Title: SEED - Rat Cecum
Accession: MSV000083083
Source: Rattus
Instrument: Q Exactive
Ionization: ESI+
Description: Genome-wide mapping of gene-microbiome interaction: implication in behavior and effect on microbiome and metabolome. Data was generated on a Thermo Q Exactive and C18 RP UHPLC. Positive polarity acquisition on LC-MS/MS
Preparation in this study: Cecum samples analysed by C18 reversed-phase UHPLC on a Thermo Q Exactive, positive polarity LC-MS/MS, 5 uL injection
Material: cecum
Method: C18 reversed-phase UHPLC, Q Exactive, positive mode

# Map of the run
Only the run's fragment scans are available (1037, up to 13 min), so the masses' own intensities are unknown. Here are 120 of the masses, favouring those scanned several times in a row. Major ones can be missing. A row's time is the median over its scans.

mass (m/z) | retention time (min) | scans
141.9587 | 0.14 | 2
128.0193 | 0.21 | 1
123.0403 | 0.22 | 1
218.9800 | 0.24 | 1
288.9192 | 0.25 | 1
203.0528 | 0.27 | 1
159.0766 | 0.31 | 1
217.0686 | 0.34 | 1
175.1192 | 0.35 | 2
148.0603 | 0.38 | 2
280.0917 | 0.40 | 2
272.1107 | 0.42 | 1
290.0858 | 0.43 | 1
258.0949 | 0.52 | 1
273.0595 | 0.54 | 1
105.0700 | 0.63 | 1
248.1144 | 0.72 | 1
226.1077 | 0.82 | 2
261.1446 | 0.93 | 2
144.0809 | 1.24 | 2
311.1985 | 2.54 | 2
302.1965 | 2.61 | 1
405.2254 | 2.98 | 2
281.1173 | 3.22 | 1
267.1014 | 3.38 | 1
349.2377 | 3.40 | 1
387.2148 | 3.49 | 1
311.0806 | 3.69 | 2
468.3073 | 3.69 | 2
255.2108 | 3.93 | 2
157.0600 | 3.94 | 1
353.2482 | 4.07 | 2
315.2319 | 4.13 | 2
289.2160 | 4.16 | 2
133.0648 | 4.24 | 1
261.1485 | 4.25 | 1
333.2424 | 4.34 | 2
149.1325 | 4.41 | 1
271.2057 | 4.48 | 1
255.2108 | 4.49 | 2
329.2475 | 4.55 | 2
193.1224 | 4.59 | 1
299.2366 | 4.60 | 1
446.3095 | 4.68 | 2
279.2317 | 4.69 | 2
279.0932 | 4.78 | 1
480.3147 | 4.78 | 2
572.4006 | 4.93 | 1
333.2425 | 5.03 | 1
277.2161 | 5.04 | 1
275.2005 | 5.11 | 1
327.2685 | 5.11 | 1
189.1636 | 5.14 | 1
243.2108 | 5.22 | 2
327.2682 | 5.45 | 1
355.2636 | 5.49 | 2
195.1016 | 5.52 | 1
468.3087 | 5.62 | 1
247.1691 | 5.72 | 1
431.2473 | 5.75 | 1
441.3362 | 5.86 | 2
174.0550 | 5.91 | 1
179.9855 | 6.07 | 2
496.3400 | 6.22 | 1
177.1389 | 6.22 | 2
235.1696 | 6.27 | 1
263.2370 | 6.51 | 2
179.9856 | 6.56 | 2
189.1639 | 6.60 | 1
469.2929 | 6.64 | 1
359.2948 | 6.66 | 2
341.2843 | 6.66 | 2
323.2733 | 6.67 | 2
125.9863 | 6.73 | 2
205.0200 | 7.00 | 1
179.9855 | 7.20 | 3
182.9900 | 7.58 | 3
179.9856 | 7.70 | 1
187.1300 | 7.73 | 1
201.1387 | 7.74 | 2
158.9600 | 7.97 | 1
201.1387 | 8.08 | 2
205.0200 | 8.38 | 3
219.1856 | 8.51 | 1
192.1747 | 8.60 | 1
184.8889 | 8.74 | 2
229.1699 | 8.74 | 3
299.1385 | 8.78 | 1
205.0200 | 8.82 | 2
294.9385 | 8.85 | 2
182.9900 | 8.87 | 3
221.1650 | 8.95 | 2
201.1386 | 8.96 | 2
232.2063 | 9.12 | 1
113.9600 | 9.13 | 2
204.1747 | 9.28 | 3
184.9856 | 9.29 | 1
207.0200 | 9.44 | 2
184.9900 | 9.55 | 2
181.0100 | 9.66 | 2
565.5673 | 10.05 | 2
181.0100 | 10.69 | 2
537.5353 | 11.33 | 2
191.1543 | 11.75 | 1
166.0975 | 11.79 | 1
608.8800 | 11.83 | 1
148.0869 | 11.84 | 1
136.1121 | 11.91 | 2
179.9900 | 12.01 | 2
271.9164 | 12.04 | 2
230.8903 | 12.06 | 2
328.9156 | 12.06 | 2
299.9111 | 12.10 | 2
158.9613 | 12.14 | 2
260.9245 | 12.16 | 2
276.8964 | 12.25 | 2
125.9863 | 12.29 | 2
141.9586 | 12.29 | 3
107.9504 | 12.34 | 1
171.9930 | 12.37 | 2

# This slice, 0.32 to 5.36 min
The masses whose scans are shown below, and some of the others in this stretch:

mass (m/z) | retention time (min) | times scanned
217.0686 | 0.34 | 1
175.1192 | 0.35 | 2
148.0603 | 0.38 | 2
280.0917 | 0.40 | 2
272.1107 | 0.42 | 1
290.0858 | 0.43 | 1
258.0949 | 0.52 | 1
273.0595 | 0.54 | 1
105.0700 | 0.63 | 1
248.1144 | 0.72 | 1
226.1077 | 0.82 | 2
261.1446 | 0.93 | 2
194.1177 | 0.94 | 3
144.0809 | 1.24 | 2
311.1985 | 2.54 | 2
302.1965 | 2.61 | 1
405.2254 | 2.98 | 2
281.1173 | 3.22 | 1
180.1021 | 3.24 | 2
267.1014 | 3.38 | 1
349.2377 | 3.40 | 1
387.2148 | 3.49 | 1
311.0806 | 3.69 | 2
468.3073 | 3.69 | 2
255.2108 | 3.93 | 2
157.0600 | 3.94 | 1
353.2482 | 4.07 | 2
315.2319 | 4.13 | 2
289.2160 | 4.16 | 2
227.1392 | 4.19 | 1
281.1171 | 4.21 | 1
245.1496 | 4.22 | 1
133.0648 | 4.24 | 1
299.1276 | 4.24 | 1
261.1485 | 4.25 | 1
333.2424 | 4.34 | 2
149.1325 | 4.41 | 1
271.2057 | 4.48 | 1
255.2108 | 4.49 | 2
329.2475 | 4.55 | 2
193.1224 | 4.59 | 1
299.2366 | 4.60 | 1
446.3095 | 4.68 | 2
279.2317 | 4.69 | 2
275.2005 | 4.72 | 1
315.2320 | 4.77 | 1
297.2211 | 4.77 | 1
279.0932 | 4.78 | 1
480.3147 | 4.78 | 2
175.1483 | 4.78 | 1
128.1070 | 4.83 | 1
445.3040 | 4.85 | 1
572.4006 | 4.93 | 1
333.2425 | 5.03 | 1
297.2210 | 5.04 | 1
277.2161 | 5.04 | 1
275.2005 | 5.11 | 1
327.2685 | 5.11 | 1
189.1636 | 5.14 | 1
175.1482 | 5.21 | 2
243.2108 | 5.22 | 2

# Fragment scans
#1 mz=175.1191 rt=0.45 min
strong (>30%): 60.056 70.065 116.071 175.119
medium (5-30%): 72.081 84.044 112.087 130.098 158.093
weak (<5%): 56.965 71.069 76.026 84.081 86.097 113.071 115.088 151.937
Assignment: [M+H]+, C6H14N4O2, N=C(N)NCCCC(N)C(=O)O, Arginine [level 2] No standard was run, so an isomer is possible.
Assigned peaks: 175.119: precursor; 158.093: C6H12N3O2+; 130.098: C5H12N3O+; 116.071: C5H10NO2+ (*CCCC(N)C(=O)O); 113.071: C5H9N2O+; 112.087: C5H10N3+; 72.081: C4H10N+; 70.065: C4H8N+

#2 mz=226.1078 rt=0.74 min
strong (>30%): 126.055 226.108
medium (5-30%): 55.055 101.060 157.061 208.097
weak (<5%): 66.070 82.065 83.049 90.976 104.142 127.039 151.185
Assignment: Ion formula probably C11H16NO4+.
Possible structures for C11H15NO4 [M+H]+ (probability): 5-(3-hydroxy-2-methyl-4-oxo-1-pyridinyl)pentanoic acid, Cc1c(O)c(=O)ccn1CCCCC(=O)O, p=35%; other, p=65%
Assigned peaks: 226.108: precursor; 208.097: C11H14NO3+; 127.039: C6H7O3+; 126.055: C6H8NO2+; 101.060: C5H9O2+; 83.049: C5H7O+; 82.065: C5H8N+; 55.055: C4H7+

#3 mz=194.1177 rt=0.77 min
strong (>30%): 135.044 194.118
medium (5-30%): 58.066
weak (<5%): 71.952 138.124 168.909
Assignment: Likely formula C11H15NO2 ([M+H]+, ion C11H16NO2+).
Possible structures for C11H15NO2 [M+H]+ (probability): 1,3-Benzodioxolylbutanamine, CCC(N)Cc1ccc2c(c1)OCO2, p=22%; 3-[[ethyl(methyl)amino]methyl]benzoic acid, CCN(C)Cc1cccc(C(=O)O)c1, p=4%; CNC(C)Cc1cccc(C(=O)O)c1 (in silico), p=3%; other, p=71%
Assigned peaks: 194.118: precursor; 135.044: C8H7O2+; 58.066: C3H8N+

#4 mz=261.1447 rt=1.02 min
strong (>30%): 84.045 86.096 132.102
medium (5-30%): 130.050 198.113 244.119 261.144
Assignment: C11H20N2O5, seen as [M+H]+. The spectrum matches gamma-Glutamylleucine, CC(C)CC(N=C(O)CCC(N)C(=O)O)C(=O)O (MSI level 2). Regioisomers cannot be ruled out by MS2.
Assigned peaks: 261.144: precursor; 244.119: C11H18NO5+; 198.113: C10H16NO3+; 132.102: C6H14NO2+; 130.050: C5H8NO3+; 86.096: C5H12N+; 84.045: C4H6NO+

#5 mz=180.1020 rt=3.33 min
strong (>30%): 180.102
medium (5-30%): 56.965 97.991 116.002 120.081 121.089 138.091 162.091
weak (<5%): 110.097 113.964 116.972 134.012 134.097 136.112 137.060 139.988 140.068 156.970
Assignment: Composition C10H14NO2+; not identified further.
Assigned peaks: 180.102: precursor; 162.091: C10H12NO+; 138.091: C8H12NO+; 136.112: C9H14N+; 134.097: C9H12N+; 121.089: C8H11N+•; 120.081: C8H10N+; 110.097: C7H12N+

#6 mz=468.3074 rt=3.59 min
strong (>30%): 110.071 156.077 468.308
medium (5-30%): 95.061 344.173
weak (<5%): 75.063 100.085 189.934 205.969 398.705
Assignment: Likely formula C24H41N3O6 ([M+H]+, ion C24H42N3O6+).
Assigned peaks: 468.308: precursor; 156.077: C6H10N3O2+; 110.071: C5H8N3+; 95.061: C5H7N2+

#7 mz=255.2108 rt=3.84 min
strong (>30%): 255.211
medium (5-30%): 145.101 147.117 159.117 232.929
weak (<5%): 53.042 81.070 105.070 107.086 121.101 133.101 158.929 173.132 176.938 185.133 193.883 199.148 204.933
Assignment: Composition C19H27+; not identified further.
Possible structures for C19H30O2 [M+H-2H2O]+ (probability): CC12C=CCC1C1C(O)CC3CC(O)CCC3(C)C1CC2, p=7%; CC12C=CC3C(CCC4CC(O)CCC43C)C1CCC2O, p=5%; Cetadiol, CC12CCC3C(CC=C4CC(O)CCC43C)C1CC(O)C2, p=3%; other, p=85%
Assigned peaks: 255.211: precursor; 199.148: C15H19+; 185.133: C14H17+; 173.132: C13H17+; 159.117: C12H15+; 147.117: C11H15+; 145.101: C11H13+; 133.101: C10H13+; 121.101: C9H13+; 107.086: C8H11+; 105.070: C8H9+; 81.070: C6H9+

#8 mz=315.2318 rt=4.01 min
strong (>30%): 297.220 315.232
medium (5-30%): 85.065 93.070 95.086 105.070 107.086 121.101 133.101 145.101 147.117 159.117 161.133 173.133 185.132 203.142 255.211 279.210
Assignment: Composition C21H31O2+; not identified further. Class: Steroids and steroid derivatives.
Assigned peaks: 315.232: precursor; 297.220: C21H29O+; 279.210: C21H27+; 255.211: C19H27+; 203.142: C14H19O+; 185.132: C14H17+; 173.133: C13H17+; 161.133: C12H17+; 159.117: C12H15+; 147.117: C11H15+; 145.101: C11H13+; 133.101: C10H13+; 121.101: C9H13+; 107.086: C8H11+; 105.070: C8H9+; 95.086: C7H11+; 93.070: C7H9+; 85.065: C5H9O+

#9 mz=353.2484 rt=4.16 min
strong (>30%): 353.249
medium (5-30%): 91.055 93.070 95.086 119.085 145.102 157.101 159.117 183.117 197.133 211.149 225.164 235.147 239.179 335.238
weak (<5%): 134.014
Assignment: Composition C24H33O2+; not identified further.
Assigned peaks: 353.249: precursor; 335.238: C24H31O+; 239.179: C18H23+; 225.164: C17H21+; 211.149: C16H19+; 197.133: C15H17+; 183.117: C14H15+; 159.117: C12H15+; 157.101: C12H13+; 145.102: C11H13+; 119.085: C9H11+; 95.086: C7H11+; 93.070: C7H9+; 91.055: C7H7+

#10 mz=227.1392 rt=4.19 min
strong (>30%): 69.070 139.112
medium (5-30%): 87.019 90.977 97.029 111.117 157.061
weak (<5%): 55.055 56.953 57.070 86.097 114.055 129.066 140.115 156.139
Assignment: Composition C11H19N2O3+; not identified further.
Assigned peaks: 157.061: C6H9N2O3+; 139.112: C9H15O+; 111.117: C8H15+; 97.029: C5H5O2+; 87.019: C2H3N2O2+; 69.070: C5H9+

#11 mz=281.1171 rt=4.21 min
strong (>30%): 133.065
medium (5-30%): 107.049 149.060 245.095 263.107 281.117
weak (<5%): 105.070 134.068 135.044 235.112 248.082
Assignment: Composition C18H17O3+; not identified further.
Assigned peaks: 281.117: precursor; 263.107: C18H15O2+; 245.095: C18H13O+; 149.060: C9H9O2+; 133.065: C9H9O+; 107.049: C7H7O+

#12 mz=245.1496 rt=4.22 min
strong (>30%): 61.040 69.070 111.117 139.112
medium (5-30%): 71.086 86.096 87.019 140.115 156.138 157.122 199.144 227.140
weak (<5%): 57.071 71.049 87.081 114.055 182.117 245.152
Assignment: [M+H]+ of C11H20N2O4; best candidate, uncertain: 2-(carbamoylcarbamoyl)-2-ethyl-3-methylhexanoic acid, CCCC(C)C(CC)(C(=O)O)C(=O)NC(N)=O.
Possible structures for C11H20N2O4 [M+H]+ (probability): 2-(carbamoylcarbamoyl)-2-ethyl-3-methylhexanoic acid, CCCC(C)C(CC)(C(=O)O)C(=O)NC(N)=O, p=67%; other, p=33%
Assigned peaks: 245.152: precursor; 227.140: C11H19N2O3+; 199.144: C10H19N2O2+; 157.122: C9H17O2+; 156.138: C9H18NO+; 139.112: C9H15O+; 111.117: C8H15+; 87.081: C5H11O+; 87.019: C2H3N2O2+; 86.096: C5H12N+; 71.086: C5H11+; 69.070: C5H9+; 57.071: C4H9+

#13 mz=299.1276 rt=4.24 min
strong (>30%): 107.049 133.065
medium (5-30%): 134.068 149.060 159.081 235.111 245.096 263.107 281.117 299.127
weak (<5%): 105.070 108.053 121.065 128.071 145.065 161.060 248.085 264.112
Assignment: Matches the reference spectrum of Enterolactone. Formula C18H18O4, ion [M+H]+, structure c1(O)cccc(CC2COC(=O)C2Cc2cccc(O)c2)c1. No standard was run, so an isomer is possible.
Assigned peaks: 299.127: precursor; 281.117: C18H17O3+; 263.107: C18H15O2+; 245.096: C18H13O+; 235.111: C17H15O+; 161.060: C10H9O2+; 159.081: C11H11O+; 149.060: C9H9O2+; 145.065: C10H9O+; 133.065: C9H9O+; 121.065: C8H9O+; 107.049: C7H7O+ (*Cc1cccc(O)c1); 105.070: C8H9+

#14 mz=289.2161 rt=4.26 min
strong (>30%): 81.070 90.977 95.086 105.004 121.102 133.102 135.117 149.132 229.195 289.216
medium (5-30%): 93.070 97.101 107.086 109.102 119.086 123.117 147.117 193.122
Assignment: Composition C19H29O2+; not identified further.
Possible structures (probability): Oxandrolone, CC12COC(=O)CC1CCC1C2CCC2(C)C1CCC2(C)O as [M+H-H2O]+, p=14%; CC1(C)CCC2=C1CCC1C2CCC2CC(=O)OCC21C as [M+H]+, p=9%; other, p=77%
Assigned peaks: 289.216: precursor; 229.195: C17H25+; 193.122: C12H17O2+; 149.132: C11H17+; 147.117: C11H15+; 135.117: C10H15+; 133.102: C10H13+; 123.117: C9H15+; 121.102: C9H13+; 119.086: C9H11+; 109.102: C8H13+; 107.086: C8H11+; 97.101: C7H13+; 95.086: C7H11+; 93.070: C7H9+; 81.070: C6H9+

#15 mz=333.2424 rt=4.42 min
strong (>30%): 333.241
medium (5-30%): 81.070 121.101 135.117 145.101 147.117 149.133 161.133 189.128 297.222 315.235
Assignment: Composition C21H33O3+; not identified further.
Assigned peaks: 333.241: precursor; 297.222: C21H29O+; 189.128: C13H17O+; 161.133: C12H17+; 149.133: C11H17+; 147.117: C11H15+; 145.101: C11H13+; 135.117: C10H15+; 121.101: C9H13+; 81.070: C6H9+

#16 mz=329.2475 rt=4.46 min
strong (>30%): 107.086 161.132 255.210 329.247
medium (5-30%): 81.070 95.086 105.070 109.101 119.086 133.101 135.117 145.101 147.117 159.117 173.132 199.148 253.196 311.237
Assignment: Composition C22H33O2+; not identified further.
Assigned peaks: 329.247: precursor; 311.237: C22H31O+; 255.210: C19H27+; 199.148: C15H19+; 173.132: C13H17+; 161.132: C12H17+; 159.117: C12H15+; 147.117: C11H15+; 145.101: C11H13+; 135.117: C10H15+; 133.101: C10H13+; 119.086: C9H11+; 109.101: C8H13+; 107.086: C8H11+; 105.070: C8H9+; 95.086: C7H11+; 81.070: C6H9+

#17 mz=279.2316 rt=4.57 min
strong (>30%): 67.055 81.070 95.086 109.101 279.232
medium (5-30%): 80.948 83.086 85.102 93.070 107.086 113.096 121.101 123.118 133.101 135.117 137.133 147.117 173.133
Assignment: Composition C18H31O2+; not identified further.
Assigned peaks: 279.232: precursor; 147.117: C11H15+; 137.133: C10H17+; 135.117: C10H15+; 133.101: C10H13+; 123.118: C9H15+; 121.101: C9H13+; 113.096: C7H13O+; 109.101: C8H13+; 107.086: C8H11+; 95.086: C7H11+; 93.070: C7H9+; 85.102: C6H13+; 83.086: C6H11+; 81.070: C6H9+; 67.055: C5H7+

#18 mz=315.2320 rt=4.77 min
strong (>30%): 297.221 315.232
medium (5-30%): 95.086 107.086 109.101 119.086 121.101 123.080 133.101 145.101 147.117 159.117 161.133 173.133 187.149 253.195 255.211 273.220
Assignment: Composition C21H31O2+; not identified further.
Possible structures (probability): 5beta-pregn-11-ene-3,20-dione, CC(=O)C1CCC2C3CCC4CC(=O)CCC4(C)C3C=CC12C as [M+H]+, p=37%; 5beta-dihydrodeoxycorticosterone, CC12CCC(=O)CC1CCC1C2CCC2(C)C(C(=O)CO)CCC12 as [M+H-H2O]+, p=4%; other, p=59%
Assigned peaks: 315.232: precursor; 297.221: C21H29O+; 273.220: C19H29O+; 255.211: C19H27+; 253.195: C19H25+; 187.149: C14H19+; 173.133: C13H17+; 161.133: C12H17+; 159.117: C12H15+; 147.117: C11H15+; 145.101: C11H13+; 133.101: C10H13+; 123.080: C8H11O+; 121.101: C9H13+; 119.086: C9H11+; 109.101: C8H13+; 107.086: C8H11+; 95.086: C7H11+

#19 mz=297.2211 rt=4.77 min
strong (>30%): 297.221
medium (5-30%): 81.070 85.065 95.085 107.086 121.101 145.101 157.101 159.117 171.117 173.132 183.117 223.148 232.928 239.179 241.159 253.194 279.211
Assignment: Composition C21H29O+; not identified further. Class: Steroids and steroid derivatives.
Assigned peaks: 297.221: precursor; 279.211: C21H27+; 253.194: C19H25+; 241.159: C17H21O+; 239.179: C18H23+; 223.148: C17H19+; 183.117: C14H15+; 173.132: C13H17+; 171.117: C13H15+; 159.117: C12H15+; 157.101: C12H13+; 145.101: C11H13+; 121.101: C9H13+; 107.086: C8H11+; 95.085: C7H11+; 85.065: C5H9O+; 81.070: C6H9+

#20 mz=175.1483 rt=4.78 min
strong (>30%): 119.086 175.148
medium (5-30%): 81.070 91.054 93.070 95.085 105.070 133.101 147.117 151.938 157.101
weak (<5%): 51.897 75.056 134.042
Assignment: Composition C13H19+; not identified further.
Assigned peaks: 175.148: precursor; 147.117: C11H15+; 133.101: C10H13+; 119.086: C9H11+; 105.070: C8H9+; 95.085: C7H11+; 93.070: C7H9+; 91.054: C7H7+; 81.070: C6H9+

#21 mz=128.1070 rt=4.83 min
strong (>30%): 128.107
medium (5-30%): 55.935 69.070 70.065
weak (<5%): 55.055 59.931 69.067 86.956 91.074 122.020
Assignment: Composition C7H14NO+; not identified further.
Assigned peaks: 128.107: precursor; 70.065: C4H8N+; 69.070: C5H9+; 55.055: C4H7+

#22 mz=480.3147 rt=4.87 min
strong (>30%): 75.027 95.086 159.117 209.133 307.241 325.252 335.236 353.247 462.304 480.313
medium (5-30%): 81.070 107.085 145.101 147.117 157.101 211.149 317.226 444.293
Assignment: Likely formula C27H45NO4S ([M+H]+, ion C27H46NO4S+). Class: Steroids and steroid derivatives.
Possible structures for C27H45NO4S [M+H]+ (probability): CSCCNC(=O)CCC(C)C1CCC2C3C(O)CC4CC(O)CCC4(C)C3CC(=O)C12C (in silico), p=14%; other, p=86%
Assigned peaks: 480.313: precursor; 462.304: C27H44NO3S+; 444.293: C27H42NO2S+; 353.247: C24H33O2+; 335.236: C24H31O+; 325.252: C23H33O+; 317.226: C24H29+; 211.149: C16H19+; 209.133: C16H17+; 159.117: C12H15+; 157.101: C12H13+; 147.117: C11H15+; 145.101: C11H13+; 107.085: C8H11+; 95.086: C7H11+; 81.070: C6H9+; 75.027: C3H7S+

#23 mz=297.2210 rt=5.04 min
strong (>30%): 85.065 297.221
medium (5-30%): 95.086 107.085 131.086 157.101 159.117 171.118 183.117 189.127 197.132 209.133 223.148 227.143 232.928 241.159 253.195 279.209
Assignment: Composition C21H29O+; not identified further.
Assigned peaks: 297.221: precursor; 253.195: C19H25+; 241.159: C17H21O+; 227.143: C16H19O+; 223.148: C17H19+; 209.133: C16H17+; 197.132: C15H17+; 189.127: C13H17O+; 183.117: C14H15+; 171.118: C13H15+; 159.117: C12H15+; 157.101: C12H13+; 131.086: C10H11+; 107.085: C8H11+; 95.086: C7H11+; 85.065: C5H9O+

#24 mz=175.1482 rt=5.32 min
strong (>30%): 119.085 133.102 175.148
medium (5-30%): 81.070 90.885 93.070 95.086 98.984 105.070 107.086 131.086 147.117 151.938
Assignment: Composition C13H19+; not identified further.
Possible structures for C13H20O [M+H-H2O]+ (probability): Ionone, CC(=O)C=CC1C(C)=CCCC1(C)C, p=10%; 2,4,7-Tridecatrienal, CCCCCC=CCC=CC=CC=O, p=6%; CCC=CC=CC=CC=CC(O)CC (in silico), p=4%; 6-prop-1-en-2-yl-2,3,4,4a,5,6,7,8-octahydronaphthalen-2-ol, C=C(C)C1CCC2=CC(O)CCC2C1, p=4%; C=CC=CCC(O)C=CC=CCCC (in silico), p=3%; other, p=73%
Assigned peaks: 175.148: precursor; 147.117: C11H15+; 133.102: C10H13+; 131.086: C10H11+; 119.085: C9H11+; 107.086: C8H11+; 105.070: C8H9+; 95.086: C7H11+; 93.070: C7H9+; 81.070: C6H9+

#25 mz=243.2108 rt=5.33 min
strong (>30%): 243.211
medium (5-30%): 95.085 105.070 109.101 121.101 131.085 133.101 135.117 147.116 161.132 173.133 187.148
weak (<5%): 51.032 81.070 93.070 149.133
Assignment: Composition C18H27+; not identified further.
Possible structures (probability): CC12CCC3C4CCC(O)CC4CCC3C1CCC2O as [M+H-2H2O]+, p=11%; CC12CC=C3C4=C(CCCC4)CCC3C1CCC2 as [M+H]+, p=6%; CC12CCCC1C1CCC3(O)CCCCC3=C1CC2 as [M+H-H2O]+, p=5%; other, p=78%
Assigned peaks: 243.211: precursor; 187.148: C14H19+; 173.133: C13H17+; 161.132: C12H17+; 149.133: C11H17+; 147.116: C11H15+; 135.117: C10H15+; 133.101: C10H13+; 131.085: C10H11+; 121.101: C9H13+; 109.101: C8H13+; 105.070: C8H9+; 95.085: C7H11+; 93.070: C7H9+; 81.070: C6H9+

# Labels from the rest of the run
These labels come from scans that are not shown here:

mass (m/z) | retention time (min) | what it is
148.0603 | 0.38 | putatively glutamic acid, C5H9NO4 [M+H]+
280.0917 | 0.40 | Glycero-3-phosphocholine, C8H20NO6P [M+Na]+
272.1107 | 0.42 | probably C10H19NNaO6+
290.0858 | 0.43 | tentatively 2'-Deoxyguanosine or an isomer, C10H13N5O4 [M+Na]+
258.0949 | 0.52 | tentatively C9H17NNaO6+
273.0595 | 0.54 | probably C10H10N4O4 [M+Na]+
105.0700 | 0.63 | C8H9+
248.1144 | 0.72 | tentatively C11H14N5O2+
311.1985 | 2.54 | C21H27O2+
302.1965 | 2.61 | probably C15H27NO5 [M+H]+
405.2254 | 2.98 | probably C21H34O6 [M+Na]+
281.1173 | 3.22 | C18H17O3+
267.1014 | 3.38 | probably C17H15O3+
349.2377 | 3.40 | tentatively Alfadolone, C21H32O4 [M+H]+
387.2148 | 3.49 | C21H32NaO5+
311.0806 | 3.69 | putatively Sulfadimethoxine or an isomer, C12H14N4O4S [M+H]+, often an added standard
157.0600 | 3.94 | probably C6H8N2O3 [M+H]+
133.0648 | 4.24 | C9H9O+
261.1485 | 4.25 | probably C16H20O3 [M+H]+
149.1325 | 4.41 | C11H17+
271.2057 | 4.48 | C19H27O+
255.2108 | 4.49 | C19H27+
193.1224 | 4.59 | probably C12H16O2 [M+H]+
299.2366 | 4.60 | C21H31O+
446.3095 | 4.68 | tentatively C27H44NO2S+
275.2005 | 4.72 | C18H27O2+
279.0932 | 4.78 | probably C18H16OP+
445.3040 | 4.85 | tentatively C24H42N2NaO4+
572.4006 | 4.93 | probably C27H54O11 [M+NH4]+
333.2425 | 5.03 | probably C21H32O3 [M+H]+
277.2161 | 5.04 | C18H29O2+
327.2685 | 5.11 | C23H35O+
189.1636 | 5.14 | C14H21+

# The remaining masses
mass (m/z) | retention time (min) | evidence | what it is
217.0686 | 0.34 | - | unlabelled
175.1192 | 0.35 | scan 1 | putatively Arginine, C6H14N4O2 [M+H]+
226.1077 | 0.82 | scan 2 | tentatively C11H16NO4+
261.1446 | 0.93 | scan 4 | putatively gamma-Glutamylleucine or an isomer, C11H20N2O5 [M+H]+
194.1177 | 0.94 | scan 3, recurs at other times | probably C11H15NO2 [M+H]+ (perhaps background, or a peak's tail)
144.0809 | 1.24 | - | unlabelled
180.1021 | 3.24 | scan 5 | C10H14NO2+
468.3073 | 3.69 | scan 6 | probably C24H41N3O6 [M+H]+
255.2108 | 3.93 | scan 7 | C19H27+
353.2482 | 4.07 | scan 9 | C24H33O2+
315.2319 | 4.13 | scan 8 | C21H31O2+
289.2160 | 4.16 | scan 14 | C19H29O2+
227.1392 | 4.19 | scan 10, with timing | probably [M+H-H2O]+ of the molecule that gives 245.1496 (C11H20N2O4)
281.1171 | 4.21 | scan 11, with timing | probably [M+H-H2O]+ of the molecule that gives 299.1276 (putatively Enterolactone)
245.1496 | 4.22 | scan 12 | tentatively 2-(carbamoylcarbamoyl)-2-ethyl-3-methylhexanoic acid, C11H20N2O4 [M+H]+
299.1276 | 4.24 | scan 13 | putatively Enterolactone, C18H18O4 [M+H]+
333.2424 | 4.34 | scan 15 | C21H33O3+
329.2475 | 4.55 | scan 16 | C22H33O2+
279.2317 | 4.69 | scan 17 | C18H31O2+
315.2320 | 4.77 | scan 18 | C21H31O2+
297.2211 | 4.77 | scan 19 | C21H29O+
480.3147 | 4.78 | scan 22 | probably C27H45NO4S [M+H]+
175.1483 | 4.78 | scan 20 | C13H19+
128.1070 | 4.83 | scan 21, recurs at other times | C7H14NO+ (perhaps background, or a peak's tail)
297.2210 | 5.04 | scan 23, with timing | probably [M+H-2H2O]+ of the molecule that gives 333.2425 (C21H32O3)
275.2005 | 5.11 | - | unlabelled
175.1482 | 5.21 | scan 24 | C13H19+
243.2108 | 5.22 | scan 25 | C18H27+

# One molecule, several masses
- At 4.22 min, 2 masses probably come from one molecule, tentatively 2-(carbamoylcarbamoyl)-2-ethyl-3-methylhexanoic acid (C11H20N2O4): 245.1496 [M+H]+ and 227.1392 [M+H-H2O]+.
- At 4.24 min, 2 masses probably come from one molecule, putatively Enterolactone (C18H18O4): 299.1276 [M+H]+ and 281.1171 [M+H-H2O]+.
- At 5.03 min, 2 masses probably come from one molecule, C21H32O3: 333.2425 [M+H]+ and 297.2210 [M+H-2H2O]+.